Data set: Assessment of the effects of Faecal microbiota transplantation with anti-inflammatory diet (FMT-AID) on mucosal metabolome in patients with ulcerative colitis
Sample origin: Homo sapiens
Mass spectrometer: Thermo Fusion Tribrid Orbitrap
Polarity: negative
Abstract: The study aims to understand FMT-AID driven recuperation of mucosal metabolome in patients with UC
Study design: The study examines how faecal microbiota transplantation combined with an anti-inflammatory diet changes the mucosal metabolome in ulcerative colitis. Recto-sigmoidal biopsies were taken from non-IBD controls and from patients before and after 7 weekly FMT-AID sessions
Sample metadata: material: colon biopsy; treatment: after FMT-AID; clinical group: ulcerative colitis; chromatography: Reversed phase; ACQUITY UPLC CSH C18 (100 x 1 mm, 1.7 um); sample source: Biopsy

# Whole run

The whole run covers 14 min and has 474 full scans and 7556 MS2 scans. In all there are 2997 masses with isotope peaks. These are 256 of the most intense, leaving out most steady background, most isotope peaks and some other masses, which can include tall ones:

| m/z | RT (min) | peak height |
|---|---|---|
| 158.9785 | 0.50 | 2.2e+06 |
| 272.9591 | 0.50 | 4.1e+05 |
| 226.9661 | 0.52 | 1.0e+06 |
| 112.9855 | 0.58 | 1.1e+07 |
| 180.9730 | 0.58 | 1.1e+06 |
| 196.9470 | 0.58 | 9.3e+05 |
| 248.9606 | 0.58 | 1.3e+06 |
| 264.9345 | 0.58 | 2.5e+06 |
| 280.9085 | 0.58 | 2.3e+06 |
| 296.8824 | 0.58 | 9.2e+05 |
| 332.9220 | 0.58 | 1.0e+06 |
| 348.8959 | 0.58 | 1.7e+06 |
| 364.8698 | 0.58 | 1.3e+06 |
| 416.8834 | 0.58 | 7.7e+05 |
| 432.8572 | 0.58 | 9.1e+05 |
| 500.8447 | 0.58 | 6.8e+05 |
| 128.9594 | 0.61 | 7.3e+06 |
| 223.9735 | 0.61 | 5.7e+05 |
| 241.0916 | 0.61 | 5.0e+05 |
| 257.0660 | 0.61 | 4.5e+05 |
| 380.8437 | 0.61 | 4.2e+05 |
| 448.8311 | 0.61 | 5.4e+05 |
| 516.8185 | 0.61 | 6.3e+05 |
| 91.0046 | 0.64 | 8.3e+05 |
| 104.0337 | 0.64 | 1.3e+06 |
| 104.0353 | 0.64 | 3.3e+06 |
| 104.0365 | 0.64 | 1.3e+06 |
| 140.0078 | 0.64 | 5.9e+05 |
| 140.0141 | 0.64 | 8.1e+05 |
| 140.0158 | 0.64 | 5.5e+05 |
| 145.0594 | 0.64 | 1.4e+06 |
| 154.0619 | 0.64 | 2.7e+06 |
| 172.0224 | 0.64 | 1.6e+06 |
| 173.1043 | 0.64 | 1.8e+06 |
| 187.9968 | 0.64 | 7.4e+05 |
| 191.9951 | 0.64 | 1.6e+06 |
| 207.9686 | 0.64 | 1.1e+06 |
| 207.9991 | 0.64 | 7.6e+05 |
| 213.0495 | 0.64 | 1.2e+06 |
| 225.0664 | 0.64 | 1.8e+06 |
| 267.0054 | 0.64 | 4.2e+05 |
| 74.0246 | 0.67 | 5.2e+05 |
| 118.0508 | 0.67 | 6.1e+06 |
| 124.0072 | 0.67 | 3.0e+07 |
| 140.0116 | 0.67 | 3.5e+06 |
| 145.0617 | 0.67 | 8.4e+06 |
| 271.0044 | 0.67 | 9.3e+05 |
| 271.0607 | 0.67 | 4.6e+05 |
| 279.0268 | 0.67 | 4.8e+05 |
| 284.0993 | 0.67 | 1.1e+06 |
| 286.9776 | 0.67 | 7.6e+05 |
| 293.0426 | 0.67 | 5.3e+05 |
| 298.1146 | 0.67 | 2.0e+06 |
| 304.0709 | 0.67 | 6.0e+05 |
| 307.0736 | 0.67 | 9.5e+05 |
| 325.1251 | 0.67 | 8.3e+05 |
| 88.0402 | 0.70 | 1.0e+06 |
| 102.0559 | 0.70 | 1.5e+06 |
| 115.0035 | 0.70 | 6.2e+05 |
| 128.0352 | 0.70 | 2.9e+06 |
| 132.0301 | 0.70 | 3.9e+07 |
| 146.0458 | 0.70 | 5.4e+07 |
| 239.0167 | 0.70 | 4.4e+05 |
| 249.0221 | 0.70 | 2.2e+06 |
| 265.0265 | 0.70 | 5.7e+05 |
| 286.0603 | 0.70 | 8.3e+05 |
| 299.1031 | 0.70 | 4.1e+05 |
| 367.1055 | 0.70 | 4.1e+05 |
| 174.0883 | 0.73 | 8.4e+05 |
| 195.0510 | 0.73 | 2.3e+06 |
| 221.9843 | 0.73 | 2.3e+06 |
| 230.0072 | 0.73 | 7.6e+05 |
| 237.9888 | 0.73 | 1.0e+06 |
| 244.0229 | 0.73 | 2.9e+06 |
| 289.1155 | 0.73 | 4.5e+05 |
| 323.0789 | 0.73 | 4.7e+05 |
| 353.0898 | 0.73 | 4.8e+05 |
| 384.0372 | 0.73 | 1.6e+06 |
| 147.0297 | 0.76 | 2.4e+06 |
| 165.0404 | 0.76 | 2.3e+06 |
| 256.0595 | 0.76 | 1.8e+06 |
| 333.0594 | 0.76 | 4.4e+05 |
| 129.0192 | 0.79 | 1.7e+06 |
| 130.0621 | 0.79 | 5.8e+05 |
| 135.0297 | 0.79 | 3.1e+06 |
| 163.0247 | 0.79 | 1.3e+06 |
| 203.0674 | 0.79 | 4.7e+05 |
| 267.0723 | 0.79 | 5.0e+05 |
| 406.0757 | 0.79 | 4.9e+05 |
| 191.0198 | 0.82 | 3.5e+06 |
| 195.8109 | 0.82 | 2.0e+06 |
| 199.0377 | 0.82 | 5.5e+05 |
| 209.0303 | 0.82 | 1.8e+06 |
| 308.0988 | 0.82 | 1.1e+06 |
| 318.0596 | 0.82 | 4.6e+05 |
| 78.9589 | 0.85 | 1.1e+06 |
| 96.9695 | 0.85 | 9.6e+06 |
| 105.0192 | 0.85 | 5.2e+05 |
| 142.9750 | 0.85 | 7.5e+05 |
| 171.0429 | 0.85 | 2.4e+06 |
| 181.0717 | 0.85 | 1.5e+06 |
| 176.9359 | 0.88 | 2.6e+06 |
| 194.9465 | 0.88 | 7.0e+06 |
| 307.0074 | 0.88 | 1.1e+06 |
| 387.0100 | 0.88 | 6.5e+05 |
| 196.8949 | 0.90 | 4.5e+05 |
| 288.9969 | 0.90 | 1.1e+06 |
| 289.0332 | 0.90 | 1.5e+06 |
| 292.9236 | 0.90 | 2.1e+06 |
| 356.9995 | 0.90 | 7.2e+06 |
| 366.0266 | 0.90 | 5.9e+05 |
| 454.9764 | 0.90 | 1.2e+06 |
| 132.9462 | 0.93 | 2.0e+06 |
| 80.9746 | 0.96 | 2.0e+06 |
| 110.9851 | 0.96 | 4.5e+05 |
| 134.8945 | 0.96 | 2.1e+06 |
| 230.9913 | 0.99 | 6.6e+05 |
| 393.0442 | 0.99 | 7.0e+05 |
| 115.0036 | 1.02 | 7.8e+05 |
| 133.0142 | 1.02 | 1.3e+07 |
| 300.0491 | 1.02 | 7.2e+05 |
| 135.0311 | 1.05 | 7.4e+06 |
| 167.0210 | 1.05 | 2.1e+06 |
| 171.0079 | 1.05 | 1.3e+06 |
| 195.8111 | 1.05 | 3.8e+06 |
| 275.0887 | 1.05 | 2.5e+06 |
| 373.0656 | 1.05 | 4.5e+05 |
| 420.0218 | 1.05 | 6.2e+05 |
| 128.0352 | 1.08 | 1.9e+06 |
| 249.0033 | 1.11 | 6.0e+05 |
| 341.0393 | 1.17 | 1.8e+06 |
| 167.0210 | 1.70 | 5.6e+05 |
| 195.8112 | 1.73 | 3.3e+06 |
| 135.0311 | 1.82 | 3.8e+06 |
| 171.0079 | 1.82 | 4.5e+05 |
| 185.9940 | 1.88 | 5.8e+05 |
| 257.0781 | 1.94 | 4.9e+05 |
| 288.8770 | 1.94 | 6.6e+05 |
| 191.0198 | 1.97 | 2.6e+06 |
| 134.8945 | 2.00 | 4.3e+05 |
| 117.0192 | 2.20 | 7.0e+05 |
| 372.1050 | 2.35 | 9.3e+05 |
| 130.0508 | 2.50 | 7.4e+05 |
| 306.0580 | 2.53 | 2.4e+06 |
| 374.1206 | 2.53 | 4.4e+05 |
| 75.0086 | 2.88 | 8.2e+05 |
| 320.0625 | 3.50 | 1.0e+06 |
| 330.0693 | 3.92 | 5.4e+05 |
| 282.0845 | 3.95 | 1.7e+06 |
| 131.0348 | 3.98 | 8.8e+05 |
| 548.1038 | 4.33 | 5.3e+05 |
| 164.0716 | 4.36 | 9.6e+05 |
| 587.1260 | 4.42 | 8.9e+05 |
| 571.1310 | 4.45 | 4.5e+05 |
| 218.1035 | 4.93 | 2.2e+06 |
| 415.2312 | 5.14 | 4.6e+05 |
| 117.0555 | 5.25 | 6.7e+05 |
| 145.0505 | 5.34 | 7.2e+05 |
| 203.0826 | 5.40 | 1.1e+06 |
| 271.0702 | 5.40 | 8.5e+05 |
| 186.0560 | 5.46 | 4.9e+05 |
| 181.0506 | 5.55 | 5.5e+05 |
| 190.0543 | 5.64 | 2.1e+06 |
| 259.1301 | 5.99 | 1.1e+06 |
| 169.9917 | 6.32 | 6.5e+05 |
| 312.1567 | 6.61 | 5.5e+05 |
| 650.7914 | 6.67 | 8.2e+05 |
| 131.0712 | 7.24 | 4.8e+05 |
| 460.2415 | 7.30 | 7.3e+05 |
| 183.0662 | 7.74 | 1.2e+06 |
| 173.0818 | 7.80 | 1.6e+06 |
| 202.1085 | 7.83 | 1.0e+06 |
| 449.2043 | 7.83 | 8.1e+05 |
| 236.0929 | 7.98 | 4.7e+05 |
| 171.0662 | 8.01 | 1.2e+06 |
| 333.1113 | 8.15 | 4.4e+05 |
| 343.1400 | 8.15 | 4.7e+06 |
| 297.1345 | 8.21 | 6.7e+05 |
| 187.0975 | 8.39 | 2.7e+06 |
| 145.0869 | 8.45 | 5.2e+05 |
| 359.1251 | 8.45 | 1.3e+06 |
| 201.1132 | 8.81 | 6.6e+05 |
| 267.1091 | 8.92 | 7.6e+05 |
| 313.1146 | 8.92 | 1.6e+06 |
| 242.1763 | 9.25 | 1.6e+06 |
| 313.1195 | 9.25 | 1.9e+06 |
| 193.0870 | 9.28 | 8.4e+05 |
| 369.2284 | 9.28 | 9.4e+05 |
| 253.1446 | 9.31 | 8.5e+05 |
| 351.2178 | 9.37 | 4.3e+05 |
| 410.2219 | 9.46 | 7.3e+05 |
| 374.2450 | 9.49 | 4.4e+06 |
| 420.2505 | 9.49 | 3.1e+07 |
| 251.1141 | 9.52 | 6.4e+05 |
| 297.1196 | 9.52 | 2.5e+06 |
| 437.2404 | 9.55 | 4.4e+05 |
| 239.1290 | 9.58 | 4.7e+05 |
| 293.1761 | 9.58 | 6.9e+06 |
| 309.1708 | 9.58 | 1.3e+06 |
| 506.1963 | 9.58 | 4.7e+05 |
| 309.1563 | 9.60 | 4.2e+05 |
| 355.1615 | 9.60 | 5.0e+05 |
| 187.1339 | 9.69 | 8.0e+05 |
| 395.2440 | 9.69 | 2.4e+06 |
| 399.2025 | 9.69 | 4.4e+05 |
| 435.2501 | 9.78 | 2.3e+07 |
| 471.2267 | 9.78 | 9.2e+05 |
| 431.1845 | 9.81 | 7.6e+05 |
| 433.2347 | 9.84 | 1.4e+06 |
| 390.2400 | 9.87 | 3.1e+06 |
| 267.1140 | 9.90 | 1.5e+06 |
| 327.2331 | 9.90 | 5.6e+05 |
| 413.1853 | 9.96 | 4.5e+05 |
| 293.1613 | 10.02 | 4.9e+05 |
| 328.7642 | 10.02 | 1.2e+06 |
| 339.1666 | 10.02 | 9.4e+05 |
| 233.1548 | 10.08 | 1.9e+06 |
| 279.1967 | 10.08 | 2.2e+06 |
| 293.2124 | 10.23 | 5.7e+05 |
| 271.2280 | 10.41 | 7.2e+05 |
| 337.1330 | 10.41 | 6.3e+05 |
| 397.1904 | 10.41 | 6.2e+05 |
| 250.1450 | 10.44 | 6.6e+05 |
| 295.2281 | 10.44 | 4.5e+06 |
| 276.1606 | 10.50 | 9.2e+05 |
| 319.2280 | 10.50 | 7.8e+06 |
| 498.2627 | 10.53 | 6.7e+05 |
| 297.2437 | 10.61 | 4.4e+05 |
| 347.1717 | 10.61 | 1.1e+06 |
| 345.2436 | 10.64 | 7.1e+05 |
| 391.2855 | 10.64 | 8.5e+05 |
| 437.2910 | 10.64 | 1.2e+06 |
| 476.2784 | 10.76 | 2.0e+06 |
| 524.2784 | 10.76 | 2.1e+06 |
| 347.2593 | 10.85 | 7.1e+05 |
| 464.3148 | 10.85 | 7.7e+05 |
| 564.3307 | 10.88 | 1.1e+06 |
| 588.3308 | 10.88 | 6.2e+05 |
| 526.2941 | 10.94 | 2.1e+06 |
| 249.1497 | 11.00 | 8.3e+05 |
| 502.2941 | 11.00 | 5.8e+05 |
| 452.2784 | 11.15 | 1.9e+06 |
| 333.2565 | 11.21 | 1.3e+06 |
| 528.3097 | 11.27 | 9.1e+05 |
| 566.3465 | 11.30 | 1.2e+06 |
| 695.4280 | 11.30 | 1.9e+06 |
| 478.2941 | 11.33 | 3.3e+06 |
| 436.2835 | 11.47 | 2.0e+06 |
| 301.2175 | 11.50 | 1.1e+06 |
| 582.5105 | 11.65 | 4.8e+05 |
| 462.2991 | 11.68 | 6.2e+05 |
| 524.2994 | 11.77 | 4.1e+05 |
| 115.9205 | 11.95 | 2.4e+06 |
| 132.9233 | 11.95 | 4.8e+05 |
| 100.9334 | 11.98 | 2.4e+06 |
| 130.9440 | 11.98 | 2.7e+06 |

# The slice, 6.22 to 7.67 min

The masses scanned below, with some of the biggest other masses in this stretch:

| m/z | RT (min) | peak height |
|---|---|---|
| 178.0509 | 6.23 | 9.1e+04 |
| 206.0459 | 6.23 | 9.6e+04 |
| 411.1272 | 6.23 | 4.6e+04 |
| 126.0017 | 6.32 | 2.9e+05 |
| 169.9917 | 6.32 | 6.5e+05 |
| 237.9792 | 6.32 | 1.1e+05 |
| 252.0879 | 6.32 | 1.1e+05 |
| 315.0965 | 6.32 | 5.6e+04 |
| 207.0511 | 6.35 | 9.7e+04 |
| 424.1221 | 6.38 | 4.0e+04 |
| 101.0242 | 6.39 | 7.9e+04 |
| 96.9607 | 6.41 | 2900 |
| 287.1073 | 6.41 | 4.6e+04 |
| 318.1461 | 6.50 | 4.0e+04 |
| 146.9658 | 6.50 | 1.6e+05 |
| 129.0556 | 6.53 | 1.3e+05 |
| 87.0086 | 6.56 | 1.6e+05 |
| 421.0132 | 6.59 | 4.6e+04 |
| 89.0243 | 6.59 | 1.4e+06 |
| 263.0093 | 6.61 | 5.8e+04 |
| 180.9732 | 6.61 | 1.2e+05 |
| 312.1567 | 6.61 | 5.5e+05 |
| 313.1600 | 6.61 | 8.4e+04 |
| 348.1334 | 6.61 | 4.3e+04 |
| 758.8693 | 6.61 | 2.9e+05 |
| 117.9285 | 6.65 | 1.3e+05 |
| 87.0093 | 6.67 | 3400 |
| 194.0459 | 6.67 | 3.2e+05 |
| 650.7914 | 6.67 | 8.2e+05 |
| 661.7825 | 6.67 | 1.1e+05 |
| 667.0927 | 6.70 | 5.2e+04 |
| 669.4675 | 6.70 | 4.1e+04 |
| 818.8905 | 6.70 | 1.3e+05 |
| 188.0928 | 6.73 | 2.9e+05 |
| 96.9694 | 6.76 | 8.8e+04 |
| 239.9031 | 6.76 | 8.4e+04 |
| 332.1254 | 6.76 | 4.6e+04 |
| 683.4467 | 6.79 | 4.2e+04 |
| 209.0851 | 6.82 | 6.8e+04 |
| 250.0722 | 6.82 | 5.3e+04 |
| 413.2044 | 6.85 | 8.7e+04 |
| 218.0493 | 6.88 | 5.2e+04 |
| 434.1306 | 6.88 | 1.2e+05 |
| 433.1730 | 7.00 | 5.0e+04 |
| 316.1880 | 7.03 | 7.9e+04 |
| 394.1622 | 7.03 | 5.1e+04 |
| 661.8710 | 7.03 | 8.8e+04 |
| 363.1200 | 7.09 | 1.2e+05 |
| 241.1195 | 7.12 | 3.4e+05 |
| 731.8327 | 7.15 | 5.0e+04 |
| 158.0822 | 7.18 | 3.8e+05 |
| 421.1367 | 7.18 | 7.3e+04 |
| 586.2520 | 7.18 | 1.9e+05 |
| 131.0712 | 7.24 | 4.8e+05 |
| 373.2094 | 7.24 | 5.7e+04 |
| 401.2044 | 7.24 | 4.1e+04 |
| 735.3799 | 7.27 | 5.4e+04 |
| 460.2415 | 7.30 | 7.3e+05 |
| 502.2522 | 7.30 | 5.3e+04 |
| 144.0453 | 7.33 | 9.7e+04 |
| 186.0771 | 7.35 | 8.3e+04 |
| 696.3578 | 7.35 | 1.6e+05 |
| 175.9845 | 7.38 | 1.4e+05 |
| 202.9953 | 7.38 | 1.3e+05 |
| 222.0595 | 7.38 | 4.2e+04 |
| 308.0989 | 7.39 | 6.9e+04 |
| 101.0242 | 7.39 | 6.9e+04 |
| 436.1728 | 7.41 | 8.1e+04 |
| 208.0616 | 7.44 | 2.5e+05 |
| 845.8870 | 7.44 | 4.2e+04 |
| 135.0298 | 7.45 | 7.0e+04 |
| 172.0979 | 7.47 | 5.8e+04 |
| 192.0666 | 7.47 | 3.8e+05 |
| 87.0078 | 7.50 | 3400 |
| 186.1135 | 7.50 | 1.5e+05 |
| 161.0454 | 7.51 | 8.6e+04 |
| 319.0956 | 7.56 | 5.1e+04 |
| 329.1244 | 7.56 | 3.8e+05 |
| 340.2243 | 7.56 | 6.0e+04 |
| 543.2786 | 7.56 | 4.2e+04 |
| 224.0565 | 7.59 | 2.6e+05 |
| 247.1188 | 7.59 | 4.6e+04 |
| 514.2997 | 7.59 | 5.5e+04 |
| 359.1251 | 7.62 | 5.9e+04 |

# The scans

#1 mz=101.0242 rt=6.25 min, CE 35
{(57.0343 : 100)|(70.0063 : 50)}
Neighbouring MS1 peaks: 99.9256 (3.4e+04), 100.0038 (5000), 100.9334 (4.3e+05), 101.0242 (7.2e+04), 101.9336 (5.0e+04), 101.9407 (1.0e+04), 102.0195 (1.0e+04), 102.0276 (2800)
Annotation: Composition C4H5O3-; not identified further. May be an in-source fragment. (p = 0.93).
Peak assignments: 57.0343 = C3H5O-

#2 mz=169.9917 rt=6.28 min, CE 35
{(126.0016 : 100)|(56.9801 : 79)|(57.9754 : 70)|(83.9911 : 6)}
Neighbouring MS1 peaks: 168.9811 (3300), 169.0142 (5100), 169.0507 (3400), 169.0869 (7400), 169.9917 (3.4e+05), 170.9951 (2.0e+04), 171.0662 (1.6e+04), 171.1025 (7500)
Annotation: C6H4NO3S-; most likely C6H5NO3S as [M-H]-. No structure assigned. (p = 0.99).
Peak assignments: 56.9801 = C2HS- | 57.9754 = CNS- | 83.9911 = C3H2NS- | 126.0016 = C5H4NOS-
Chance of each structure for C6H5NO3S [M-H]-: 2-acetyl-1,3-thiazole-4-carboxylic acid, CC(=O)c1nc(C(=O)O)cs1, p=0.23 | 5-acetyl-1,3-thiazole-2-carboxylic acid, CC(=O)c1cnc(C(=O)O)s1, p=0.04 | 2-acetyl-1,3-thiazole-5-carboxylic acid, CC(=O)c1ncc(C(=O)O)s1, p=0.03 | not listed, p=0.70

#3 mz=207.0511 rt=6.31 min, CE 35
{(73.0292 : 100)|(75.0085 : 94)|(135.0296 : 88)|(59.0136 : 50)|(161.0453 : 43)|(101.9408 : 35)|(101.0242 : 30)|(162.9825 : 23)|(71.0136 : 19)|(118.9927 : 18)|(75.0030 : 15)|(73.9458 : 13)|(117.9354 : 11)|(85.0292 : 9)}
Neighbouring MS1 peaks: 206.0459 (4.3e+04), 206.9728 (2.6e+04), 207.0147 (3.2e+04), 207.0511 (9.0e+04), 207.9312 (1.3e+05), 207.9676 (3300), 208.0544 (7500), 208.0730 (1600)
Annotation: Composition C7H11O7-; not identified further. (p = 0.99).
Peak assignments: 59.0136 = C2H3O2- | 71.0136 = C3H3O2- | 73.0292 = C3H5O2- | 75.0085 = C2H3O3- | 85.0292 = C4H5O2- | 101.0242 = C4H5O3- | 135.0296 = C4H7O5- | 161.0453 = C6H9O5-

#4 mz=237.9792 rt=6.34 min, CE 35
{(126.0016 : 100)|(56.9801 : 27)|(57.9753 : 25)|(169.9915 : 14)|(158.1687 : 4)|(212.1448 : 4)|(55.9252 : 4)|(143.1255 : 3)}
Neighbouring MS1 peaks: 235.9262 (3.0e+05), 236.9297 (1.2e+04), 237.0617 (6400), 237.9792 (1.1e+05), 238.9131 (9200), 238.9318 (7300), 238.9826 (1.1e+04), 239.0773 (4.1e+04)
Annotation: Comes out with scan 2, and the two masses fit one molecule, C6H5NO3S, as [M-H]- there and [M-H+HCOONa]- here. The ion is then C7H5NNaO5S-.
Peak assignments: 56.9801 = C2HS- | 57.9753 = CNS- | 126.0016 = C5H4NOS- | 169.9915 = C6H4NO3S-

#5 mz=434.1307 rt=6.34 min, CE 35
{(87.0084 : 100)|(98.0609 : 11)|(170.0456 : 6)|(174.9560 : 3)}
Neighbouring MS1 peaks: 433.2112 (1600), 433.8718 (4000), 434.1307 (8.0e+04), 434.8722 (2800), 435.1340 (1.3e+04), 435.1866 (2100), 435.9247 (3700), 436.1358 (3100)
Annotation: Tentative composition C17H24NO12-. (p = 0.72).
Peak assignments: 87.0084 = C3H3O3- | 98.0609 = C5H8NO- | 170.0456 = C7H8NO4-
Chance of each structure for C17H25NO12 [M-H]-: CC(=O)NC1C(O)CC(O)(C(=O)O)OC1C(OC(C)=O)C(COC(C)=O)OC(C)=O, p=0.33 | not listed, p=0.67

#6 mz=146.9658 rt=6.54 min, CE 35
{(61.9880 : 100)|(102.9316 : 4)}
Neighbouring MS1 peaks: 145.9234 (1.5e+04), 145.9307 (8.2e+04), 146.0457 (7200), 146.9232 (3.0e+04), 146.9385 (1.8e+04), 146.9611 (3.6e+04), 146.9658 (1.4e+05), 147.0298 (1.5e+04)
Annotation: Likely inorganic or metal-containing ion. A better scan would help confirm this. (p = 0.78)

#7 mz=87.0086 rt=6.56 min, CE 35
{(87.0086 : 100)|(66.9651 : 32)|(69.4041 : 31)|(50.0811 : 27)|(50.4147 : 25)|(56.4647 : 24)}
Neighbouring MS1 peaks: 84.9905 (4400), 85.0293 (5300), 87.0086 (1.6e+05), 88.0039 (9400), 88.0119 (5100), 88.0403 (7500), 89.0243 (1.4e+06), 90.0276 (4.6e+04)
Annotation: Composition C3H3O3-; not identified further. May be an in-source fragment. Some main peaks are unassigned, so the spectrum may be mixed.

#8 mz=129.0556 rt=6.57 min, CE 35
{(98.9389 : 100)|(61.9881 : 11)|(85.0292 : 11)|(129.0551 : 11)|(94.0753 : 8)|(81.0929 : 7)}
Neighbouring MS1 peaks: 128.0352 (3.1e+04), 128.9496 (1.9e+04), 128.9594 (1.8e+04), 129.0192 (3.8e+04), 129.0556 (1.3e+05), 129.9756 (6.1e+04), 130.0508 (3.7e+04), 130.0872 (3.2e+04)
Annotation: Tentative composition C6H9O3-. A better scan would help confirm this. Some main peaks are unassigned, so the spectrum may be mixed.

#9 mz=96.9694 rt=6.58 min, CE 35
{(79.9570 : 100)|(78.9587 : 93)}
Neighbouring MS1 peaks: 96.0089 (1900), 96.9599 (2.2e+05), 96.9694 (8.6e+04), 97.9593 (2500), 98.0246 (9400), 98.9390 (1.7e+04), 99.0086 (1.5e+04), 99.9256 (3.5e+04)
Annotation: Likely inorganic or metal-containing ion. (p = 0.65) The spectrum may be mixed.

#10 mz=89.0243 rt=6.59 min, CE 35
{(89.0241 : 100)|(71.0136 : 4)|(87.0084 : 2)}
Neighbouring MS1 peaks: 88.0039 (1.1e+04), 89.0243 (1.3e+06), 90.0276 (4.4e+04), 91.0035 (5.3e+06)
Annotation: C3H5O3-; most likely C3H6O3 as [M-H]-. No structure assigned. (p = 0.97).
Peak assignments: 71.0136 = C3H3O2- | 89.0241 = C3H5O3- (precursor)
Chance of each structure for C3H6O3 [M-H]-: Lactic acid, CC(O)C(=O)O, p=0.49 | Dihydroxyacetone, O=C(CO)CO, p=0.08 | not listed, p=0.43

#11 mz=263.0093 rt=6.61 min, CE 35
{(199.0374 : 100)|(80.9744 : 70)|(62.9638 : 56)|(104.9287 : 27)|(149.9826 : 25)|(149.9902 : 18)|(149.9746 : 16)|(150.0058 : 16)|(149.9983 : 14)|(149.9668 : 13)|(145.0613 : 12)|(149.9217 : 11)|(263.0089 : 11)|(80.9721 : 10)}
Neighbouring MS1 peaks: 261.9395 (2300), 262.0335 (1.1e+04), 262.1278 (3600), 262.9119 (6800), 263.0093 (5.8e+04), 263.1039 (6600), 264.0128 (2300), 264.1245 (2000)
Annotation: Likely inorganic or metal-containing ion. (p = 0.80)

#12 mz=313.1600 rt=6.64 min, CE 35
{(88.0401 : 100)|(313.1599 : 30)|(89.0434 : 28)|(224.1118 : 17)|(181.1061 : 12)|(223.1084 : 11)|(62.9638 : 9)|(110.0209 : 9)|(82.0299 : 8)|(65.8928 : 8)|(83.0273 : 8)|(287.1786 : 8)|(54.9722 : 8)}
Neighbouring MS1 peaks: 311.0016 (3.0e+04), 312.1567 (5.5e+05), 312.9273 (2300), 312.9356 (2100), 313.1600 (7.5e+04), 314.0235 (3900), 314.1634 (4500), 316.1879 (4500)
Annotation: C14H22N3O5-; most likely C14H23N3O5 as [M-H]-. No structure assigned. The selected precursor is its M+1 isotope peak. (p = 0.88)

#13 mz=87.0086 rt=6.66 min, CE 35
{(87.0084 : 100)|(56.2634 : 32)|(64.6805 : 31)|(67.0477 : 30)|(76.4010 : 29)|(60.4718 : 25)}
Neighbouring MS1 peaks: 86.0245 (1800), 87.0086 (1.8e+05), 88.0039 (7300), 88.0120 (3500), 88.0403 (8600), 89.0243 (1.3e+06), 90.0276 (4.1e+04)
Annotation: Composition C3H3O3-; not identified further. May be an in-source fragment. Some main peaks are unassigned, so the spectrum may be mixed.

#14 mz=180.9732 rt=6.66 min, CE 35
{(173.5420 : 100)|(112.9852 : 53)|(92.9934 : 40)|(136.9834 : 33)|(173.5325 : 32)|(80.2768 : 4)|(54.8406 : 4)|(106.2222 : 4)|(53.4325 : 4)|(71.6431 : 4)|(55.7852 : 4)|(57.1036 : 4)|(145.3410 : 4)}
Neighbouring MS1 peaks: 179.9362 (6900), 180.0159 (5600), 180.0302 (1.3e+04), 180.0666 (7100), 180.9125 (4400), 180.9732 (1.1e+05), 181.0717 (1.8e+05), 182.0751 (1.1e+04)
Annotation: Composition C3HF3NaO4-; not identified further. This ion alone may not settle the call. Some main peaks are unassigned, so the spectrum may be mixed. The spectrum may be mixed.

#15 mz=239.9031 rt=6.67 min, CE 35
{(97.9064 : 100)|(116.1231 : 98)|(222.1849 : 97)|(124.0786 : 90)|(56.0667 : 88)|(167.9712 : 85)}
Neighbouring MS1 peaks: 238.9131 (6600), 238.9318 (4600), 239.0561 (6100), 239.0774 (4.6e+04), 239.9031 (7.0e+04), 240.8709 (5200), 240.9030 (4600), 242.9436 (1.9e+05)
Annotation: Likely inorganic or metal-containing ion. A better scan would help confirm this. (p = 0.78)

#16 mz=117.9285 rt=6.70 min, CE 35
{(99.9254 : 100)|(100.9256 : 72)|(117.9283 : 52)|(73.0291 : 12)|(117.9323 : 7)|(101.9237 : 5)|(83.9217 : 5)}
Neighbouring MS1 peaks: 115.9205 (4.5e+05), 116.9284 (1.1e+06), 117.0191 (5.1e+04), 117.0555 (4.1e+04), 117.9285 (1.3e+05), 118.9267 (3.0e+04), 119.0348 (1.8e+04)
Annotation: Likely inorganic or metal-containing ion. (p = 0.80)

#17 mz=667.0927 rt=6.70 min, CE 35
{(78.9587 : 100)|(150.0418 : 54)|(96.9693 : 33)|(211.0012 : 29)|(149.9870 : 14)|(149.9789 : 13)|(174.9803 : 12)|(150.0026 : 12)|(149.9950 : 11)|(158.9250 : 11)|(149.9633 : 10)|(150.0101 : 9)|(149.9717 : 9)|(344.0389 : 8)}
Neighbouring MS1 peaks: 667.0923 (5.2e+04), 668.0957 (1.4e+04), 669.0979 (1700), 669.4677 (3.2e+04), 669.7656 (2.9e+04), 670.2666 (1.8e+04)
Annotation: [M-H]- of C19H26N8O15P2; a weak lead is Nc1ccn(C2OC(COP(=O)(O)O)C(OP(=O)(O)OCC3OC(n4cnc5c(=O)[nH]c(N)nc54)C(O)C3O)C2O)c(=O)n1 or something close to it. (p = 0.52).
Peak assignments: 78.9587 = O3P- | 96.9693 = H2O4P- | 150.0418 = C5H4N5O-
Chance of each structure for C19H26N8O15P2 [M-H]-: Nc1ccn(C2OC(COP(=O)(O)O)C(OP(=O)(O)OCC3OC(n4cnc5c(=O)[nH]c(N)nc54)C(O)C3O)C2O)c(=O)n1, p=0.21 | Nc1ccn(C2OC(COP(=O)(O)OC3C(COP(=O)(O)O)OC(n4cnc5c(O)nc(N)nc54)C3O)C(O)C2O)c(=O)n1, p=0.09 | Nc1ccn(C2OC(CO)C(OP(=O)(O)OCC3OC(n4cnc5c(=O)[nH]c(N)nc54)C(O)C3OP(=O)(O)O)C2O)c(=O)n1, p=0.07 | Nc1ccn(C2OC(COP(=O)(O)OC3C(CO)OC(n4cnc5c(=O)[nH]c(N)nc54)C3O)C(OP(=O)(O)O)C2O)c(=O)n1 (in silico), p=0.03 | not listed, p=0.60

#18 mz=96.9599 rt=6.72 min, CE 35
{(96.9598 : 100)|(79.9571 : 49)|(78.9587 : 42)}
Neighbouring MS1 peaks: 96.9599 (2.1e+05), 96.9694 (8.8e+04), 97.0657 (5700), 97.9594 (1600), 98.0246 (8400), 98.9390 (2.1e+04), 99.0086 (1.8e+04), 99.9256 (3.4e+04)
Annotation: Likely inorganic or metal-containing ion. (p = 0.65)

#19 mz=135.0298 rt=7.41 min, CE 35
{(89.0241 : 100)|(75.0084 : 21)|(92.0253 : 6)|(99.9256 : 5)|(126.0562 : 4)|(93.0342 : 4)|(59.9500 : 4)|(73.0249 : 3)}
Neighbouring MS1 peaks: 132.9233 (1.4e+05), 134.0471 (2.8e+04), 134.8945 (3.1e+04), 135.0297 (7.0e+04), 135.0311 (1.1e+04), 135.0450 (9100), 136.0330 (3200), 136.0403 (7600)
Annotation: Composition C4H7O5-; not identified further. (p = 0.99).
Peak assignments: 75.0084 = C2H3O3- | 89.0241 = C3H5O3-

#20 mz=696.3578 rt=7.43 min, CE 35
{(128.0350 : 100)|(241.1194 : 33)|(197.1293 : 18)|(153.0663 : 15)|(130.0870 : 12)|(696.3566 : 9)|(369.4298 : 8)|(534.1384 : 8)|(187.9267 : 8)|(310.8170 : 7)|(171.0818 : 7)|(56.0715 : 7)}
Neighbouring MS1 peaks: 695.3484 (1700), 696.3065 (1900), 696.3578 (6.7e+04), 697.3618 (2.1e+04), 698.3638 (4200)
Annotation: C31H50N7O11-; most likely C31H51N7O11 as [M-H]-. No structure assigned. (p = 0.92). Likely class: Polypeptides.
Peak assignments: 128.0350 = C5H6NO3- | 130.0870 = C6H12NO2- | 153.0663 = C7H9N2O2- | 171.0818 = C12H11O- | 197.1293 = C10H17N2O2- | 696.3566 = C31H50N7O11- (precursor)

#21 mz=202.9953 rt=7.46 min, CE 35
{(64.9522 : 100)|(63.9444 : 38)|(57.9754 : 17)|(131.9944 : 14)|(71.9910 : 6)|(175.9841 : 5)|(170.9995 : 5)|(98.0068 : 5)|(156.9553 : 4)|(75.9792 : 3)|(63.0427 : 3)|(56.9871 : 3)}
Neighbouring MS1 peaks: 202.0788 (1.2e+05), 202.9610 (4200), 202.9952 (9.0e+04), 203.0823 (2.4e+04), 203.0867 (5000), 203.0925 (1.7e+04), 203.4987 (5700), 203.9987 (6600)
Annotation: Formula only (level 4): C6H8N2O2S2, [M-H]-.
Peak assignments: 57.9754 = CNS- | 64.9522 = HS2- | 71.9910 = C2H2NS- | 98.0068 = C4H4NS- | 131.9944 = C4H6NS2- | 175.9841 = C5H6NO2S2-

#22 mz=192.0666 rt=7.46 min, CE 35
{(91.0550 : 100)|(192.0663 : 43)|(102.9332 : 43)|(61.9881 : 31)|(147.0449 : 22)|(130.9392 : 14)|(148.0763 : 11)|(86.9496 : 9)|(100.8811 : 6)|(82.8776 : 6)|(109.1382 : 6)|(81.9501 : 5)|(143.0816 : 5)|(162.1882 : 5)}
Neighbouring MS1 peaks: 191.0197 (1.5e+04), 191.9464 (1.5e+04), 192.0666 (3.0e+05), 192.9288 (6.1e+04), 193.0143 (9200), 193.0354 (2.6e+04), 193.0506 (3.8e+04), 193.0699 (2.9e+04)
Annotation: Composition C10H10NO3-; not identified further. (p = 0.98). Likely class: Carboxylic acids and derivatives.
Peak assignments: 91.0550 = C7H7- | 147.0449 = C9H7O2- | 148.0763 = C9H10NO- | 192.0663 = C10H10NO3- (precursor)

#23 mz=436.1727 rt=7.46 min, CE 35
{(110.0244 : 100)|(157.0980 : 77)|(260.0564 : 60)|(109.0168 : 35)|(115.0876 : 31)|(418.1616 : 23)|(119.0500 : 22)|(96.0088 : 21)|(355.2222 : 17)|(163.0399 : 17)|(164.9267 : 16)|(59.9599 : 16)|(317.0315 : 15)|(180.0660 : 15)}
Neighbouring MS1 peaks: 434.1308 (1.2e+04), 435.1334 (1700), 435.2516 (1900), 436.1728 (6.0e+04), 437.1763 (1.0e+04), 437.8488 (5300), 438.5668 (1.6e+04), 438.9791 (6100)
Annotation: C20H26N3O8-; most likely C20H27N3O8 as [M-H]-. No structure assigned. (p = 0.97). Likely class: Polypeptides.
Peak assignments: 96.0088 = C4H2NO2- | 109.0168 = C5H3NO2-• | 110.0244 = C5H4NO2- | 115.0876 = C5H11N2O- | 119.0500 = C8H7O- | 157.0980 = C7H13N2O2- | 163.0399 = C9H7O3- | 180.0660 = C9H10NO3- | 260.0564 = C13H10NO5- | 418.1616 = C20H24N3O7-
Chance of each structure for C20H27N3O8 [M-H]-: CC(=O)NC(C(=O)NC(CC(=O)O)C(=O)NC(Cc1ccc(O)cc1)C(=O)O)C(C)C (in silico), p=0.22 | not listed, p=0.78

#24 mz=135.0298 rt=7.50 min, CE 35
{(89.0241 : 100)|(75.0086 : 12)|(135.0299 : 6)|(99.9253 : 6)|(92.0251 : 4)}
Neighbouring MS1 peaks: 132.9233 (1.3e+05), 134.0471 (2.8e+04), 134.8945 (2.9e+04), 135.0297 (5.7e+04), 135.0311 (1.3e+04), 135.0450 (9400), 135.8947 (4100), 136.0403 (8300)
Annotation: Composition C4H7O5-; not identified further. (p = 1.00).
Peak assignments: 75.0086 = C2H3O3- | 89.0241 = C3H5O3- | 135.0299 = C4H7O5- (precursor)

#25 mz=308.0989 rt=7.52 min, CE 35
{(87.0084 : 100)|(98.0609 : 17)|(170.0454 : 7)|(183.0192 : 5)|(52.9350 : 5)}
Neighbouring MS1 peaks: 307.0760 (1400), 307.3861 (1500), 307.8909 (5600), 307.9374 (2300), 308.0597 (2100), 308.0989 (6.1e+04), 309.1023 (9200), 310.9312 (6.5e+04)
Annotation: Composition C11H18NO9-; not identified further. (p = 1.00). Likely class: Organooxygen compounds.
Peak assignments: 87.0084 = C3H3O3- | 98.0609 = C5H8NO- | 170.0454 = C7H8NO4-

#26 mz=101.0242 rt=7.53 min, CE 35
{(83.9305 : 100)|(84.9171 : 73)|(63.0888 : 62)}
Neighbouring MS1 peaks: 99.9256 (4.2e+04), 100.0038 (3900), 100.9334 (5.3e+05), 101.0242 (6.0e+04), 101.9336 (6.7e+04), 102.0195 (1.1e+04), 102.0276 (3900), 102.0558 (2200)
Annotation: Tentative composition C4H5O3-. May be an in-source fragment. The spectrum may be mixed.

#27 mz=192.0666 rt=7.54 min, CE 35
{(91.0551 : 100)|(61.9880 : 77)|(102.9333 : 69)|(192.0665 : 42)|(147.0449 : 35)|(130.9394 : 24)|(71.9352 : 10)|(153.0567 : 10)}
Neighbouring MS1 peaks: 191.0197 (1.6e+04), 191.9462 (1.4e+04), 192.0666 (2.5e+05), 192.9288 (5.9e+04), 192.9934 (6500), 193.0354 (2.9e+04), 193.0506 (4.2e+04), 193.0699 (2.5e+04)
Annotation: Composition C10H10NO3-; not identified further. (p = 0.98). Likely class: Carboxylic acids and derivatives.
Peak assignments: 91.0551 = C7H7- | 147.0449 = C9H7O2- | 192.0665 = C10H10NO3- (precursor)

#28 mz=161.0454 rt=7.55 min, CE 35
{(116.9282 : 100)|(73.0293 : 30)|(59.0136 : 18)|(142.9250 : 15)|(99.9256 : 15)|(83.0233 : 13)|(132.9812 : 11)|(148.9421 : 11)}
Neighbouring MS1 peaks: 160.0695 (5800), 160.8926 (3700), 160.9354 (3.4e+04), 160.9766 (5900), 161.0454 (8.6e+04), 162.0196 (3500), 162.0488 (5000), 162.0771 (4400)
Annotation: Likely inorganic or metal-containing ion. (p = 0.80)

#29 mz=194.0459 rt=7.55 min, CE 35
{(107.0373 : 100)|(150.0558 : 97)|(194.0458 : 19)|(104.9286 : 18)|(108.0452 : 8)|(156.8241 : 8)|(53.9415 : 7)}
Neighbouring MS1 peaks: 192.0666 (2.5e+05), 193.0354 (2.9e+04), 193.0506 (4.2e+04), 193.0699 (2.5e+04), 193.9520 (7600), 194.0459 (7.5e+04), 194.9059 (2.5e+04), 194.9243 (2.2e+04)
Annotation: C9H9NO4, seen as [M-H]-; assigned to N-Acetyl Mesalazine, CC(=O)Nc1ccc(O)c(C(=O)O)c1. (p = 0.96). Likely class: Benzene and substituted derivatives.
Peak assignments: 107.0373 = C6H5NO-• | 108.0452 = C6H6NO- | 150.0558 = C8H8NO2- | 194.0458 = C9H8NO4- (precursor)
Chance of each structure for C9H9NO4 [M-H]-: N-Acetyl Mesalazine, CC(=O)Nc1ccc(O)c(C(=O)O)c1, p=0.96 | not listed, p=0.04

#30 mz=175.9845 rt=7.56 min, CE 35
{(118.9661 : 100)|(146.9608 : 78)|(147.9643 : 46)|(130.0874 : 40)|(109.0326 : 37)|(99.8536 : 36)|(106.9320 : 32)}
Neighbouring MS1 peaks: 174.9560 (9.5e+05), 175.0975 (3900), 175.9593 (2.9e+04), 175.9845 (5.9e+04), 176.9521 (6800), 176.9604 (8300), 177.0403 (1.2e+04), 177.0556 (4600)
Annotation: Likely inorganic or metal-containing ion. (p = 0.65)

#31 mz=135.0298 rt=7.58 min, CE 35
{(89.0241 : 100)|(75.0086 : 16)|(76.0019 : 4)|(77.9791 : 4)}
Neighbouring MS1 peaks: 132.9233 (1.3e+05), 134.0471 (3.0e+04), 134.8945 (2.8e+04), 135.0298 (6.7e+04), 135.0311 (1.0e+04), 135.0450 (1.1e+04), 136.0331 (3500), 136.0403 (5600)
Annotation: Composition C4H7O5-; not identified further. (p = 1.00).
Peak assignments: 75.0086 = C2H3O3- | 89.0241 = C3H5O3-

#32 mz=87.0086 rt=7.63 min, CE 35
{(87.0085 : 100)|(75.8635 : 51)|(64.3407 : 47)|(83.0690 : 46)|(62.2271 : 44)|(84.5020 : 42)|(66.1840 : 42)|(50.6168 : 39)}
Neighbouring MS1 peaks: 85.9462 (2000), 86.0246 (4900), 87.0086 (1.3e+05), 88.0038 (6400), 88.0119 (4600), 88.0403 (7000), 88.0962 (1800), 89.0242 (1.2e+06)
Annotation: Tentative composition C3H3O3-. A better scan would help confirm this. Some main peaks are unassigned, so the spectrum may be mixed.

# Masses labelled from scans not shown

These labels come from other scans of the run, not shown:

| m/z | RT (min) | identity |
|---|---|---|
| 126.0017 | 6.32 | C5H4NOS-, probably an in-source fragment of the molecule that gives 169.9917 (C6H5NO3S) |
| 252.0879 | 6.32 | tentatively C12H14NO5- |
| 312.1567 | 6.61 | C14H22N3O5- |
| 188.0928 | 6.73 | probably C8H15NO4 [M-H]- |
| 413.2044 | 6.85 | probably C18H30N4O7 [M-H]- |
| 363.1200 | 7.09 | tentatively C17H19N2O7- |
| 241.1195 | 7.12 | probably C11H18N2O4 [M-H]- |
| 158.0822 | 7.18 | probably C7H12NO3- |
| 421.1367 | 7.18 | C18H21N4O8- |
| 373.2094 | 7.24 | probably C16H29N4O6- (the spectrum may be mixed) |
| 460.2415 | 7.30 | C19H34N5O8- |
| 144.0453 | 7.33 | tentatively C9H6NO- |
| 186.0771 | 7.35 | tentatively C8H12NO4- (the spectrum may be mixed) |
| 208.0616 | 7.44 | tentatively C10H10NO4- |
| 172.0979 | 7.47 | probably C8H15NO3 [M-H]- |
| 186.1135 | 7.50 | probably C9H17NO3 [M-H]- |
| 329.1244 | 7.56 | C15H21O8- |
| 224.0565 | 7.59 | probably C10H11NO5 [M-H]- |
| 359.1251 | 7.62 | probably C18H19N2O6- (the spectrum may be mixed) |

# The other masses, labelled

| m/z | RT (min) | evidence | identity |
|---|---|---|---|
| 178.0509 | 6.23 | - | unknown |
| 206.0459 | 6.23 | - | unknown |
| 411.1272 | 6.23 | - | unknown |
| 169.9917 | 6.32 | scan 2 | probably C6H5NO3S [M-H]- |
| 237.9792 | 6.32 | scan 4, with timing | probably [M-H+HCOONa]- of the molecule that gives 169.9917 (C6H5NO3S) |
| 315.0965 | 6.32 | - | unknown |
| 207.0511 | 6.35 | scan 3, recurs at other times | C7H11O7- (perhaps background, or a peak's tail) |
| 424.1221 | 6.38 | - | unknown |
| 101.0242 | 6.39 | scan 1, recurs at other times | probably C4H5O3- (perhaps background, or a peak's tail) |
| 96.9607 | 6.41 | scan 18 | probably an inorganic or metal-containing ion |
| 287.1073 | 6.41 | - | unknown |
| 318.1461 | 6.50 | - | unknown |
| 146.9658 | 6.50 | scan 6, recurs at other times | probably an inorganic or metal-containing ion (perhaps background, or a peak's tail) |
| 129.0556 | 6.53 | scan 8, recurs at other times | tentatively C6H9O3- (the spectrum may be mixed) (perhaps background, or a peak's tail) |
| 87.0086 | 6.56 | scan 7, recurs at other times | probably C3H3O3- (the spectrum may be mixed) (perhaps background, or a peak's tail) |
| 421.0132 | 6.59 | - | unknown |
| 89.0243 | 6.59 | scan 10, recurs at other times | probably C3H6O3 [M-H]- (perhaps background, or a peak's tail) |
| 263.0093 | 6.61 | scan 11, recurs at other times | probably an inorganic or metal-containing ion (perhaps background, or a peak's tail) |
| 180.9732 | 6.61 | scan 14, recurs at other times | probably C3HF3NaO4- (the spectrum may be mixed) (perhaps background, or a peak's tail) |
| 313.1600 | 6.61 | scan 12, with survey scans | probably an isotope peak of 312.1567 |
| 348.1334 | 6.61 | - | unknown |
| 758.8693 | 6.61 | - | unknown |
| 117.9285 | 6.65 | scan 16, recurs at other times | probably an inorganic or metal-containing ion (perhaps background, or a peak's tail) |
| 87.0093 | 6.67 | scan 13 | probably C3H3O3- (the spectrum may be mixed) |
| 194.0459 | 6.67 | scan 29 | N-Acetyl Mesalazine, C9H9NO4 [M-H]- |
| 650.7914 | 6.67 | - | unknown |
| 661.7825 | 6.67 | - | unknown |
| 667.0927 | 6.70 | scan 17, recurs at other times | tentatively Nc1ccn(C2OC(COP(=O)(O)O)C(OP(=O)(O)OCC3OC(n4cnc5c(=O)[nH]c(N)nc54)C(O)C3O)C2O)c(=O)n1 or an isomer, C19H26N8O15P2 [M-H]- (perhaps background, or a peak's tail) |
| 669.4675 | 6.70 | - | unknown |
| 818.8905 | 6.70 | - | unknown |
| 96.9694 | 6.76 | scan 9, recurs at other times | probably an inorganic or metal-containing ion (perhaps background, or a peak's tail) |
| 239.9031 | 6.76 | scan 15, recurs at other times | probably an inorganic or metal-containing ion (perhaps background, or a peak's tail) |
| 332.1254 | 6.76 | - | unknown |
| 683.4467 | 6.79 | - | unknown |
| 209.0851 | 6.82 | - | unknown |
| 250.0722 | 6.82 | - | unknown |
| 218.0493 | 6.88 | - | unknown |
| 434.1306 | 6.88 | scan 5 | tentatively C17H24NO12- |
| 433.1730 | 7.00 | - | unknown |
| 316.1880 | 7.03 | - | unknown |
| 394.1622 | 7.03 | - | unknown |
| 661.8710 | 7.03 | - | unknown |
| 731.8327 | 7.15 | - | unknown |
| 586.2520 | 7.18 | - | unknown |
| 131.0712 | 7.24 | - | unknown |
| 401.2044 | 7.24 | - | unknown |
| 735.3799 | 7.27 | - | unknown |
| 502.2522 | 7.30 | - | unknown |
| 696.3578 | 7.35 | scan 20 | probably C31H51N7O11 [M-H]- |
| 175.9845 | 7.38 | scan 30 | probably an inorganic or metal-containing ion |
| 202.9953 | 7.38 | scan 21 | probably C6H8N2O2S2 [M-H]- |
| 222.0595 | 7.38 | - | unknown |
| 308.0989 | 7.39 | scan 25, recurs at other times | C11H18NO9- (perhaps background, or a peak's tail) |
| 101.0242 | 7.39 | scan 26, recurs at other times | tentatively C4H5O3- (the spectrum may be mixed) (perhaps background, or a peak's tail) |
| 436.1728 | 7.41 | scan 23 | probably C20H27N3O8 [M-H]- |
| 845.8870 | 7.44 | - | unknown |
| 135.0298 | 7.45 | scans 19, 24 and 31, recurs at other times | C4H7O5- (perhaps background, or a peak's tail) |
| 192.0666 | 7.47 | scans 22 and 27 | C10H10NO3- |
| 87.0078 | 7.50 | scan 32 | tentatively C3H3O3- (the spectrum may be mixed) |
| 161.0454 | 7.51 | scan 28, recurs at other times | probably an inorganic or metal-containing ion (perhaps background, or a peak's tail) |
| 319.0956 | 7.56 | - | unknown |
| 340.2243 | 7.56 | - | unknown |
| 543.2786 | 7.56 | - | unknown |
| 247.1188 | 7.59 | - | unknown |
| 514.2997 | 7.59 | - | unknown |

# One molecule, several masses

- At 6.32 min, 3 masses probably come from one molecule, C6H5NO3S: 169.9917 [M-H]-, 237.9792 [M-H+HCOONa]- and 126.0017 fragment.